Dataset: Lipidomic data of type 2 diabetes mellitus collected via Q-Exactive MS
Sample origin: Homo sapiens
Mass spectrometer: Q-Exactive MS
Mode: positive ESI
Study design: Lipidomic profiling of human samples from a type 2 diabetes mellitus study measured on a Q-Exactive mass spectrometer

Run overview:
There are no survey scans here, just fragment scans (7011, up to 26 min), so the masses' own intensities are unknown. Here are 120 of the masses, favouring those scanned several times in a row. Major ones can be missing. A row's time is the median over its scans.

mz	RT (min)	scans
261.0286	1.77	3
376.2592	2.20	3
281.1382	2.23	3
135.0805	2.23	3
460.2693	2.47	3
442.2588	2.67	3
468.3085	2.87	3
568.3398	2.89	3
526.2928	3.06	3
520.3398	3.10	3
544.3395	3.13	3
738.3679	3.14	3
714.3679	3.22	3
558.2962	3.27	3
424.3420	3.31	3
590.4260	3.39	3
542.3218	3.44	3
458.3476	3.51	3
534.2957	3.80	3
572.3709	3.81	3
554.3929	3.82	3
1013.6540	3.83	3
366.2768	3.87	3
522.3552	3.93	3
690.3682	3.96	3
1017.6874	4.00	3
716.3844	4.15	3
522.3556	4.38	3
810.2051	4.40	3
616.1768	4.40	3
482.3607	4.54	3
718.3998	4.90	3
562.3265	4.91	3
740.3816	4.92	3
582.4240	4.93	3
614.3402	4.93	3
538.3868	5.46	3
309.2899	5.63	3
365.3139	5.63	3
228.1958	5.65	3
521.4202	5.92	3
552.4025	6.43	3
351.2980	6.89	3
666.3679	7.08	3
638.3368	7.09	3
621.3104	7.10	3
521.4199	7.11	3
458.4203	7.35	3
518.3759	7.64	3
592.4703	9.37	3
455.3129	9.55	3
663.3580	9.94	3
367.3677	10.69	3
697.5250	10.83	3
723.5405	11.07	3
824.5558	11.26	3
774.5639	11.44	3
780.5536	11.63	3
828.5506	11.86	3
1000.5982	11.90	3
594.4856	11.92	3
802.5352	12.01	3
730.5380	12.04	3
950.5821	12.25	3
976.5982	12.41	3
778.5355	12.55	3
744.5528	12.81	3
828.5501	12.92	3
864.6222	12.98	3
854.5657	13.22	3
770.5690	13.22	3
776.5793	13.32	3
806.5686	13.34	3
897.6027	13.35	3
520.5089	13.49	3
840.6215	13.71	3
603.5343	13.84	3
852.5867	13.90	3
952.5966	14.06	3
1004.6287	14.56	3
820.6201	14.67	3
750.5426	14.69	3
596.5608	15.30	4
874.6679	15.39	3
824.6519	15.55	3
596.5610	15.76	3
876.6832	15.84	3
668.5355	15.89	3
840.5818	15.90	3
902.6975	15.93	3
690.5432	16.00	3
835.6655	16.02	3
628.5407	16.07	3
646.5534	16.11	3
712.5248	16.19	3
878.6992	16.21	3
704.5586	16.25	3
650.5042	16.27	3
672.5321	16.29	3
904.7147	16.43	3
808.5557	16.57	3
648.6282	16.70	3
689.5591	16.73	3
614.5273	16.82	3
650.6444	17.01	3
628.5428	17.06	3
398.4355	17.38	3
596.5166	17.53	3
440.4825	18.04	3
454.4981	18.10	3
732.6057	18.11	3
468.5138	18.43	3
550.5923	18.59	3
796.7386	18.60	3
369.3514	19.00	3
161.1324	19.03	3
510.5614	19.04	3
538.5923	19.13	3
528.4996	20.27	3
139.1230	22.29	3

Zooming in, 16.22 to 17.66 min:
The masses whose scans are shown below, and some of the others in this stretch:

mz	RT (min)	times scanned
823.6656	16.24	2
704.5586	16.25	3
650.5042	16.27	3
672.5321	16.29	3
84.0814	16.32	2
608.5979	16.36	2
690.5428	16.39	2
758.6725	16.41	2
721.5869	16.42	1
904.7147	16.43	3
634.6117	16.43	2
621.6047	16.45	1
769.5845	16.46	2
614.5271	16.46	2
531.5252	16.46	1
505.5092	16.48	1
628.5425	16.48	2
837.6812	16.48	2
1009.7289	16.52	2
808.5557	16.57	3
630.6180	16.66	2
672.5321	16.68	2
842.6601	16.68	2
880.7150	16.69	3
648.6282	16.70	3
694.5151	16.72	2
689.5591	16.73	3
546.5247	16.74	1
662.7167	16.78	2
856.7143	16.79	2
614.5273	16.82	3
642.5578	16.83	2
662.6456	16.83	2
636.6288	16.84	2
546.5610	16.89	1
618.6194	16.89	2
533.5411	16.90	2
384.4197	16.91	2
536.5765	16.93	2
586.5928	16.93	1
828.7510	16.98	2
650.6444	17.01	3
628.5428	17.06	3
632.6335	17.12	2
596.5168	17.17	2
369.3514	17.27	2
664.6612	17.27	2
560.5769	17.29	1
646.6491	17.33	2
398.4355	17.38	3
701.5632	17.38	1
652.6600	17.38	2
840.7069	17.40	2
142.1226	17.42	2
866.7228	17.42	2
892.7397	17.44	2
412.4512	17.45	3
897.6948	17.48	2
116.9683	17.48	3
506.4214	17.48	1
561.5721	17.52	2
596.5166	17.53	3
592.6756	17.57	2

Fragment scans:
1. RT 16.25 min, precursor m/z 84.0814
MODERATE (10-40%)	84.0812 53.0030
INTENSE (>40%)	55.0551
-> Tentative composition C5H10N+. Estimated probability 0.85.
Peaks:
  84.0812 C5H10N+ (precursor)
  55.0551 C4H7+

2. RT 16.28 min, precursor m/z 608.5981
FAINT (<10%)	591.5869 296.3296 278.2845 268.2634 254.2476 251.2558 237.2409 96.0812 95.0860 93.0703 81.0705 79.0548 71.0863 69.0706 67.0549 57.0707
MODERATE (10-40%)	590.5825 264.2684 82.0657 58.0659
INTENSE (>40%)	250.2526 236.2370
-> Ion formula C39H78NO3+; adduct and structure open.

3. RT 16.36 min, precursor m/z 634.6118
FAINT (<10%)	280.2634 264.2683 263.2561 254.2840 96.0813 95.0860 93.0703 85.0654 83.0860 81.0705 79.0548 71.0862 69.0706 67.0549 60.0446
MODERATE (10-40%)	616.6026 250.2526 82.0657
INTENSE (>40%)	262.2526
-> Ion formula C41H80NO3+; adduct and structure open.

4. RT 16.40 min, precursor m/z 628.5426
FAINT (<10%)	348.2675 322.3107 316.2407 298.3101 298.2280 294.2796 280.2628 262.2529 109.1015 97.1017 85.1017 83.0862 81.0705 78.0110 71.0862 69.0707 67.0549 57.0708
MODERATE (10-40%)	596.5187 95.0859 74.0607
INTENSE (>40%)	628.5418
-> Tentative composition C39H75KNO2+. Another ion of the same compound would help confirm this. Estimated probability 0.75.
Peaks:
  628.5418 C39H75KNO2+ (precursor)
  596.5187 C38H71KNO+
  348.2675 C20H39KNO+
  322.3107 C21H40NO+
  316.2407 C19H35KN+
  294.2796 C19H36NO+
  262.2529 C18H32N+
  109.1015 C8H13+
  97.1017 C7H13+
  95.0859 C7H11+
  85.1017 C6H13+
  83.0862 C6H11+
  81.0705 C6H9+
  74.0607 C3H8NO+
  71.0862 C5H11+
  69.0707 C5H9+
  67.0549 C5H7+
  57.0708 C4H9+

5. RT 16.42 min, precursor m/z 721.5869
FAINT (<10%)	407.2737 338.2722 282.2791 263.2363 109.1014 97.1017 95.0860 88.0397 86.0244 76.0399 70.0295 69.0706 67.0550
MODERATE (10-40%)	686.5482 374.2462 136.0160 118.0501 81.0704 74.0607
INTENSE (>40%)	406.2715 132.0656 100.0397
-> Low-mass fragments fit 132.0656 C5H10NO3+, 118.0501 C4H8NO3+, 109.1014 C8H13+, 100.0397 C4H6NO2+, 97.1017 C7H13+, 95.0860 C7H11+, 88.0397 C3H6NO2+, 86.0244 C3H4NO2+, 81.0704 C6H9+, 76.0399 C2H6NO2+, 74.0607 C3H8NO+. Formula: undetermined. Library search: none.

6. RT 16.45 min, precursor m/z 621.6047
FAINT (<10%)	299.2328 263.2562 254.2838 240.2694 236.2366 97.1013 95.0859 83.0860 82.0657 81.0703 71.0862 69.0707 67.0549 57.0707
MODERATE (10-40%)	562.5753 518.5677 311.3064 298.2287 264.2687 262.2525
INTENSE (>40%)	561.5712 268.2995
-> Low-mass fragments fit 97.1013 C7H13+, 95.0859 C7H11+, 83.0860 C6H11+, 82.0657 C5H8N+, 81.0703 C6H9+, 67.0549 C5H7+. Formula: undetermined. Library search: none.

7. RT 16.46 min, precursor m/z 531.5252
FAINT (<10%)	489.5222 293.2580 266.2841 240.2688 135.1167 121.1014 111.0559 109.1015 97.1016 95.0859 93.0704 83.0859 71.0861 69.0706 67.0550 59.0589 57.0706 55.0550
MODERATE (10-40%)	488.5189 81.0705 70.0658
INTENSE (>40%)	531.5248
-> Low-mass fragments fit 135.1167 C10H15+, 121.1014 C9H13+, 111.0559 C5H7N2O+, 109.1015 C8H13+, 97.1016 C7H13+, 95.0859 C7H11+, 93.0704 C7H9+, 83.0859 C6H11+, 81.0705 C6H9+, 71.0861 C5H11+, 70.0658 C4H8N+. Commonly read as 70.0658 (proline immonium), though other structures fit. Formula candidates: C35H67N2O+, score 0.32. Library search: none.

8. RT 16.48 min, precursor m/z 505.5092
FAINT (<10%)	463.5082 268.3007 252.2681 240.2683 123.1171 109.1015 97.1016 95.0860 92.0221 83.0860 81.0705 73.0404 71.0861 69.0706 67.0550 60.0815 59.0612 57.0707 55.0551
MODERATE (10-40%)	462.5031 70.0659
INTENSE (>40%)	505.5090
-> Low-mass fragments fit 123.1171 C9H15+, 109.1015 C8H13+, 97.1016 C7H13+, 95.0860 C7H11+, 83.0860 C6H11+, 81.0705 C6H9+, 71.0861 C5H11+. Formula: undetermined. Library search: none.

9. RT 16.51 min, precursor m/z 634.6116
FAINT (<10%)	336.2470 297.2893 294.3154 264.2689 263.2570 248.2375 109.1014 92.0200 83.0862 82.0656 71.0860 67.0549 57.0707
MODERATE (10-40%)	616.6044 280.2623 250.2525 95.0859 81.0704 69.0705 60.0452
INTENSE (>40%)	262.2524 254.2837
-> Ion formula C41H80NO3+; adduct and structure open.

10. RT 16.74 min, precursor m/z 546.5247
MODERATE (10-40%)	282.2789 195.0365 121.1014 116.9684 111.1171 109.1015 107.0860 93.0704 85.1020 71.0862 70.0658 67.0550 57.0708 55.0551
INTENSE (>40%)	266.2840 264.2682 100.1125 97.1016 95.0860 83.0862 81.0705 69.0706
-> Cer 18:1;O2/18:1, C36H69NO3, [M+H-H2O]+; ceramide by its class-specific fragments. Double-bond positions are not determined.
Peaks:
  121.1014 C9H13+
  111.1171 C8H15+
  109.1015 C8H13+
  107.0860 C8H11+
  100.1125 C6H14N+
  97.1016 C7H13+
  95.0860 C7H11+
  93.0704 C7H9+
  85.1020 C6H13+
  83.0862 C6H11+
  81.0705 C6H9+
  71.0862 C5H11+
  70.0658 C4H8N+
  69.0706 C5H9+
  67.0550 C5H7+
  57.0708 C4H9+
  55.0551 C4H7+

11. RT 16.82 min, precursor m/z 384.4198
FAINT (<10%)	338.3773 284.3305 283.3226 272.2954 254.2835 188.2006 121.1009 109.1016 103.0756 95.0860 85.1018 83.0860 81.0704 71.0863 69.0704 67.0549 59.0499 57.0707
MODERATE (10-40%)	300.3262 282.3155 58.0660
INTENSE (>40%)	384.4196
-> Ion formula C25H54NO+; adduct and structure open. Estimated probability 0.98.
Peaks:
  384.4196 C25H54NO+ (precursor)
  300.3262 C19H42NO+
  282.3155 C19H40N+
  272.2954 C17H38NO+
  188.2006 C11H26NO+
  109.1016 C8H13+
  95.0860 C7H11+
  85.1018 C6H13+
  83.0860 C6H11+
  81.0704 C6H9+
  71.0863 C5H11+
  69.0704 C5H9+
  67.0549 C5H7+
  59.0499 C3H7O+
  58.0660 C3H8N+
  57.0707 C4H9+

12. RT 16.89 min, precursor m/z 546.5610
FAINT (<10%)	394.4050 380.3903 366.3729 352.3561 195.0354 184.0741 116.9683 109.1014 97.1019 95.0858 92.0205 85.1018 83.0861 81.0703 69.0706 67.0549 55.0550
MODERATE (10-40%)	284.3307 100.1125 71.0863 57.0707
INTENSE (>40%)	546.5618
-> Ion C37H72NO+, likely [M+H]+ of C37H71NO; structure open. Estimated probability 0.91.
Peaks:
  546.5618 C37H72NO+ (precursor)
  394.4050 C26H52NO+
  380.3903 C25H50NO+
  109.1014 C8H13+
  100.1125 C6H14N+
  97.1019 C7H13+
  95.0858 C7H11+
  85.1018 C6H13+
  83.0861 C6H11+
  81.0703 C6H9+
  71.0863 C5H11+
  69.0706 C5H9+
  67.0549 C5H7+
  57.0707 C4H9+
  55.0550 C4H7+

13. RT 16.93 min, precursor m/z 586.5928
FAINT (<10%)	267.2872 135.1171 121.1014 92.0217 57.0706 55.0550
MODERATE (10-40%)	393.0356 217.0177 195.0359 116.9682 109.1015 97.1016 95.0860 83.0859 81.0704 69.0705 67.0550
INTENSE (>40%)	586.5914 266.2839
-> Low-mass fragments fit 109.1015 C8H13+, 97.1016 C7H13+, 95.0860 C7H11+, 83.0859 C6H11+, 81.0704 C6H9+, 69.0705 C5H9+. Formula: undetermined. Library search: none.

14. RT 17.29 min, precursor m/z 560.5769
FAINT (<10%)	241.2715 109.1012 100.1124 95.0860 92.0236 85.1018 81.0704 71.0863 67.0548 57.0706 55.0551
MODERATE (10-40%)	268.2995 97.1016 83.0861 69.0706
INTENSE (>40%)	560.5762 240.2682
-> Low-mass fragments fit 109.1012 C8H13+, 100.1124 C6H14N+, 97.1016 C7H13+, 95.0860 C7H11+, 83.0861 C6H11+, 81.0704 C6H9+, 69.0706 C5H9+. Formula: undetermined. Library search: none.

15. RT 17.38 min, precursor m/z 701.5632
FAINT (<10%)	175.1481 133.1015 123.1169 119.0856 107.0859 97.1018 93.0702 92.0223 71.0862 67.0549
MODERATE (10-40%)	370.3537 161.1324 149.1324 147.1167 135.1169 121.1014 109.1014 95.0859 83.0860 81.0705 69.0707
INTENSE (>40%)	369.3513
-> Low-mass fragments fit 135.1169 C10H15+, 133.1015 C10H13+, 123.1169 C9H15+, 121.1014 C9H13+, 119.0856 C9H11+, 109.1014 C8H13+, 107.0859 C8H11+, 97.1018 C7H13+, 95.0859 C7H11+, 93.0702 C7H9+, 83.0860 C6H11+, 81.0705 C6H9+, 71.0862 C5H11+, 67.0549 C5H7+. Formula: undetermined. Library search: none.

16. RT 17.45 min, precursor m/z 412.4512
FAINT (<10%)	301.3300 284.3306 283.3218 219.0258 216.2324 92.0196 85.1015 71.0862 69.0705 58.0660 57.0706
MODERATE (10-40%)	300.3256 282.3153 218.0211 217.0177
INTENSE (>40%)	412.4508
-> Ion C27H58NO+, likely [M]+ of C27H58NO; structure open.

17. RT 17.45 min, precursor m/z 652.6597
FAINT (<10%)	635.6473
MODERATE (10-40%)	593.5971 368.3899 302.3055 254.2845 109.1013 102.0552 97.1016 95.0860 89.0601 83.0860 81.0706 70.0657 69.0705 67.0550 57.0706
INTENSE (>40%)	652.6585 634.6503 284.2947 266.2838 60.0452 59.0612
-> Ion C42H86NO3+, likely [M+H]+ of C42H85NO3; structure open. Estimated probability 0.98. Likely class: Sphingolipids.
Peaks:
  652.6585 C42H86NO3+ (precursor)
  634.6503 C42H84NO2+
  368.3899 C24H50NO+
  302.3055 C18H40NO2+
  284.2947 C18H38NO+
  254.2845 C17H36N+
  109.1013 C8H13+
  102.0552 C4H8NO2+
  97.1016 C7H13+
  95.0860 C7H11+
  83.0860 C6H11+
  81.0706 C6H9+
  70.0657 C4H8N+
  69.0705 C5H9+
  67.0550 C5H7+
  60.0452 C2H6NO+
  57.0706 C4H9+

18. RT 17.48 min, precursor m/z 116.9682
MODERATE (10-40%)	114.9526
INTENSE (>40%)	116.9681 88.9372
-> Likely inorganic or metal-containing ion. Estimated probability 0.80.

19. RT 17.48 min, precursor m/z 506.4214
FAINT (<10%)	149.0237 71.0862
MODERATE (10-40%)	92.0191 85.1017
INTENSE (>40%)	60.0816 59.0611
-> Low-mass fragments fit 85.1017 C6H13+, 71.0862 C5H11+. Formula: undetermined. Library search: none.

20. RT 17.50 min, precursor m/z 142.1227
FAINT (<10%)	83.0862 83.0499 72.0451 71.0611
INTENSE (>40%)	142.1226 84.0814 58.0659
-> Ion C8H16NO+, likely [M+H]+ of C8H15NO; structure open. Estimated probability 0.72.
Peaks:
  142.1226 C8H16NO+ (precursor)
  84.0814 C5H10N+
  83.0862 C6H11+
  83.0499 C5H7O+
  72.0451 C3H6NO+
  58.0659 C3H8N+

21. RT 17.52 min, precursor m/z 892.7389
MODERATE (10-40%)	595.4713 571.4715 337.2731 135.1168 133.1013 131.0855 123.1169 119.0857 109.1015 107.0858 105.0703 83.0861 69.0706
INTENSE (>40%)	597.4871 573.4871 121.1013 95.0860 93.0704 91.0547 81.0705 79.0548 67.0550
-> [M+NH4]+ of TG 54:8, C57H94O6 (rule-based lipid annotation).
Peaks:
  135.1168 C10H15+
  133.1013 C10H13+
  131.0855 C10H11+
  123.1169 C9H15+
  121.1013 C9H13+
  119.0857 C9H11+
  109.1015 C8H13+
  107.0858 C8H11+
  105.0703 C8H9+
  95.0860 C7H11+
  93.0704 C7H9+
  91.0547 C7H7+
  83.0861 C6H11+
  81.0705 C6H9+
  79.0548 C6H7+
  69.0706 C5H9+
  67.0550 C5H7+

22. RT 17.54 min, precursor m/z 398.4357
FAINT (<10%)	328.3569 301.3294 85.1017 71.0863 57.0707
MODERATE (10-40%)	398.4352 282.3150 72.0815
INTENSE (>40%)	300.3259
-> Ion formula C26H56NO+; adduct and structure open.

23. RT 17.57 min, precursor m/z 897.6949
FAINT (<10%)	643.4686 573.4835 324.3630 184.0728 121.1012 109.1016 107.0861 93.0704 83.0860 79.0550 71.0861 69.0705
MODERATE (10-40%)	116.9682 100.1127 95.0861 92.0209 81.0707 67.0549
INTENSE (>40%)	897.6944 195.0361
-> Comes out with scan 21, and the two masses fit one molecule, C57H94O6, as [M+NH4]+ there and [M+Na]+ here. That would make the ion C57H94NaO6+.

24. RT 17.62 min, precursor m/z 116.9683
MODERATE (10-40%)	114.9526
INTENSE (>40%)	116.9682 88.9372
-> Likely inorganic or metal-containing ion. Estimated probability 0.80.

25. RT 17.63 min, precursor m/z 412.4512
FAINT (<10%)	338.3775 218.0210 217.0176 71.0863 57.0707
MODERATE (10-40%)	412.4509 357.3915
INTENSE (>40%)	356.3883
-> Ion formula C27H58NO+; adduct and structure open.

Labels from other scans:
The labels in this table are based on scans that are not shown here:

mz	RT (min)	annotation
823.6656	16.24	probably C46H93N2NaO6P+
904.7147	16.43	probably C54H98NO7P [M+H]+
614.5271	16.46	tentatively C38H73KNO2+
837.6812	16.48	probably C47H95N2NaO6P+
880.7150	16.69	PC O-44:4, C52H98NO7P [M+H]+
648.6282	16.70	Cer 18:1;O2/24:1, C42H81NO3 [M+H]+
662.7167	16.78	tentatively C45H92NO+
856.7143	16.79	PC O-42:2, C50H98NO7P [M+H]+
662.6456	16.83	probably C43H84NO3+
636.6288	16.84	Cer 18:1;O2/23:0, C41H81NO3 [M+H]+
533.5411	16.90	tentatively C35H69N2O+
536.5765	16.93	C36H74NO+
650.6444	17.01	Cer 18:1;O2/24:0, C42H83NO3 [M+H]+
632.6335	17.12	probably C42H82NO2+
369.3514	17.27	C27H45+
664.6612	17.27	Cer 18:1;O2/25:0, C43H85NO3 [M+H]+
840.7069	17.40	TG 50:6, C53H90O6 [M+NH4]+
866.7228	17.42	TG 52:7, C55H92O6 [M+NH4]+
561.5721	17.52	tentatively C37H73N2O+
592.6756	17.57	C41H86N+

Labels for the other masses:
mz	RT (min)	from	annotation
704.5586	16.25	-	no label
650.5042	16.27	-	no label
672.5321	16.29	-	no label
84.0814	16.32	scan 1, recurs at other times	tentatively C5H10N+ (perhaps background, or a peak's tail)
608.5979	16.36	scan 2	probably C39H78NO3+
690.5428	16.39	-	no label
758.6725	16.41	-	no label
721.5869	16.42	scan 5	no label
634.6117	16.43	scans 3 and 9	probably C41H80NO3+
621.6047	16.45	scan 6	no label
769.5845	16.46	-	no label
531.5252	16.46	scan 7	no label
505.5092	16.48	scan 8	no label
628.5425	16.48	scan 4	tentatively C39H75KNO2+
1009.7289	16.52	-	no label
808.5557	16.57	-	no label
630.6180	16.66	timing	probably [M+H-H2O]+ of the molecule that gives 648.6282 (Cer 18:1;O2/24:1)
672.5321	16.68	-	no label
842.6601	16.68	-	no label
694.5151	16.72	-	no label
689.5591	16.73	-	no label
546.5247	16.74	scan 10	Cer 18:1;O2/18:1, C36H69NO3 [M+H-H2O]+
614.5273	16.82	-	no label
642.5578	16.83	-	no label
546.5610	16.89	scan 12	probably C37H71NO [M+H]+
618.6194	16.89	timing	probably [M+H-H2O]+ of the molecule that gives 636.6288 (Cer 18:1;O2/23:0)
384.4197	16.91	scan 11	C25H54NO+
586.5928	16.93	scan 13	no label
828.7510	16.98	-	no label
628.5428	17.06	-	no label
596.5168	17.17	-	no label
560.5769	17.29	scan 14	no label
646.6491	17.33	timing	probably [M+H-H2O]+ of the molecule that gives 664.6612 (Cer 18:1;O2/25:0)
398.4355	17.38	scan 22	probably C26H56NO+
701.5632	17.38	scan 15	no label
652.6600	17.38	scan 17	probably C42H85NO3 [M+H]+
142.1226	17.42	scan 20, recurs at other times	probably C8H15NO [M+H]+ (perhaps background, or a peak's tail)
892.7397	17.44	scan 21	TG 54:8, C57H94O6 [M+NH4]+
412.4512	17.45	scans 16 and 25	probably C27H58NO [M]+
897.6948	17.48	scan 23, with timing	probably [M+Na]+ of the molecule that gives 892.7397 (TG 54:8)
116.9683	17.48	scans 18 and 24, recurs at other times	probably an inorganic or metal-containing ion (perhaps background, or a peak's tail)
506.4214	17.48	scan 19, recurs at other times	no label (perhaps background, or a peak's tail)
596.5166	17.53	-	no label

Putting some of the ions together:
- At 16.70 min, 2 masses probably come from one molecule, Cer 18:1;O2/24:1 (C42H81NO3): 648.6282 [M+H]+ and 630.6180 [M+H-H2O]+.
- At 16.84 min, 2 masses probably come from one molecule, Cer 18:1;O2/23:0 (C41H81NO3): 636.6288 [M+H]+ and 618.6194 [M+H-H2O]+.
- At 17.27 min, 2 masses probably come from one molecule, Cer 18:1;O2/25:0 (C43H85NO3): 664.6612 [M+H]+ and 646.6491 [M+H-H2O]+.
- At 17.44 min, 2 masses probably come from one molecule, TG 54:8 (C57H94O6): 892.7397 [M+NH4]+ and 897.6948 [M+Na]+.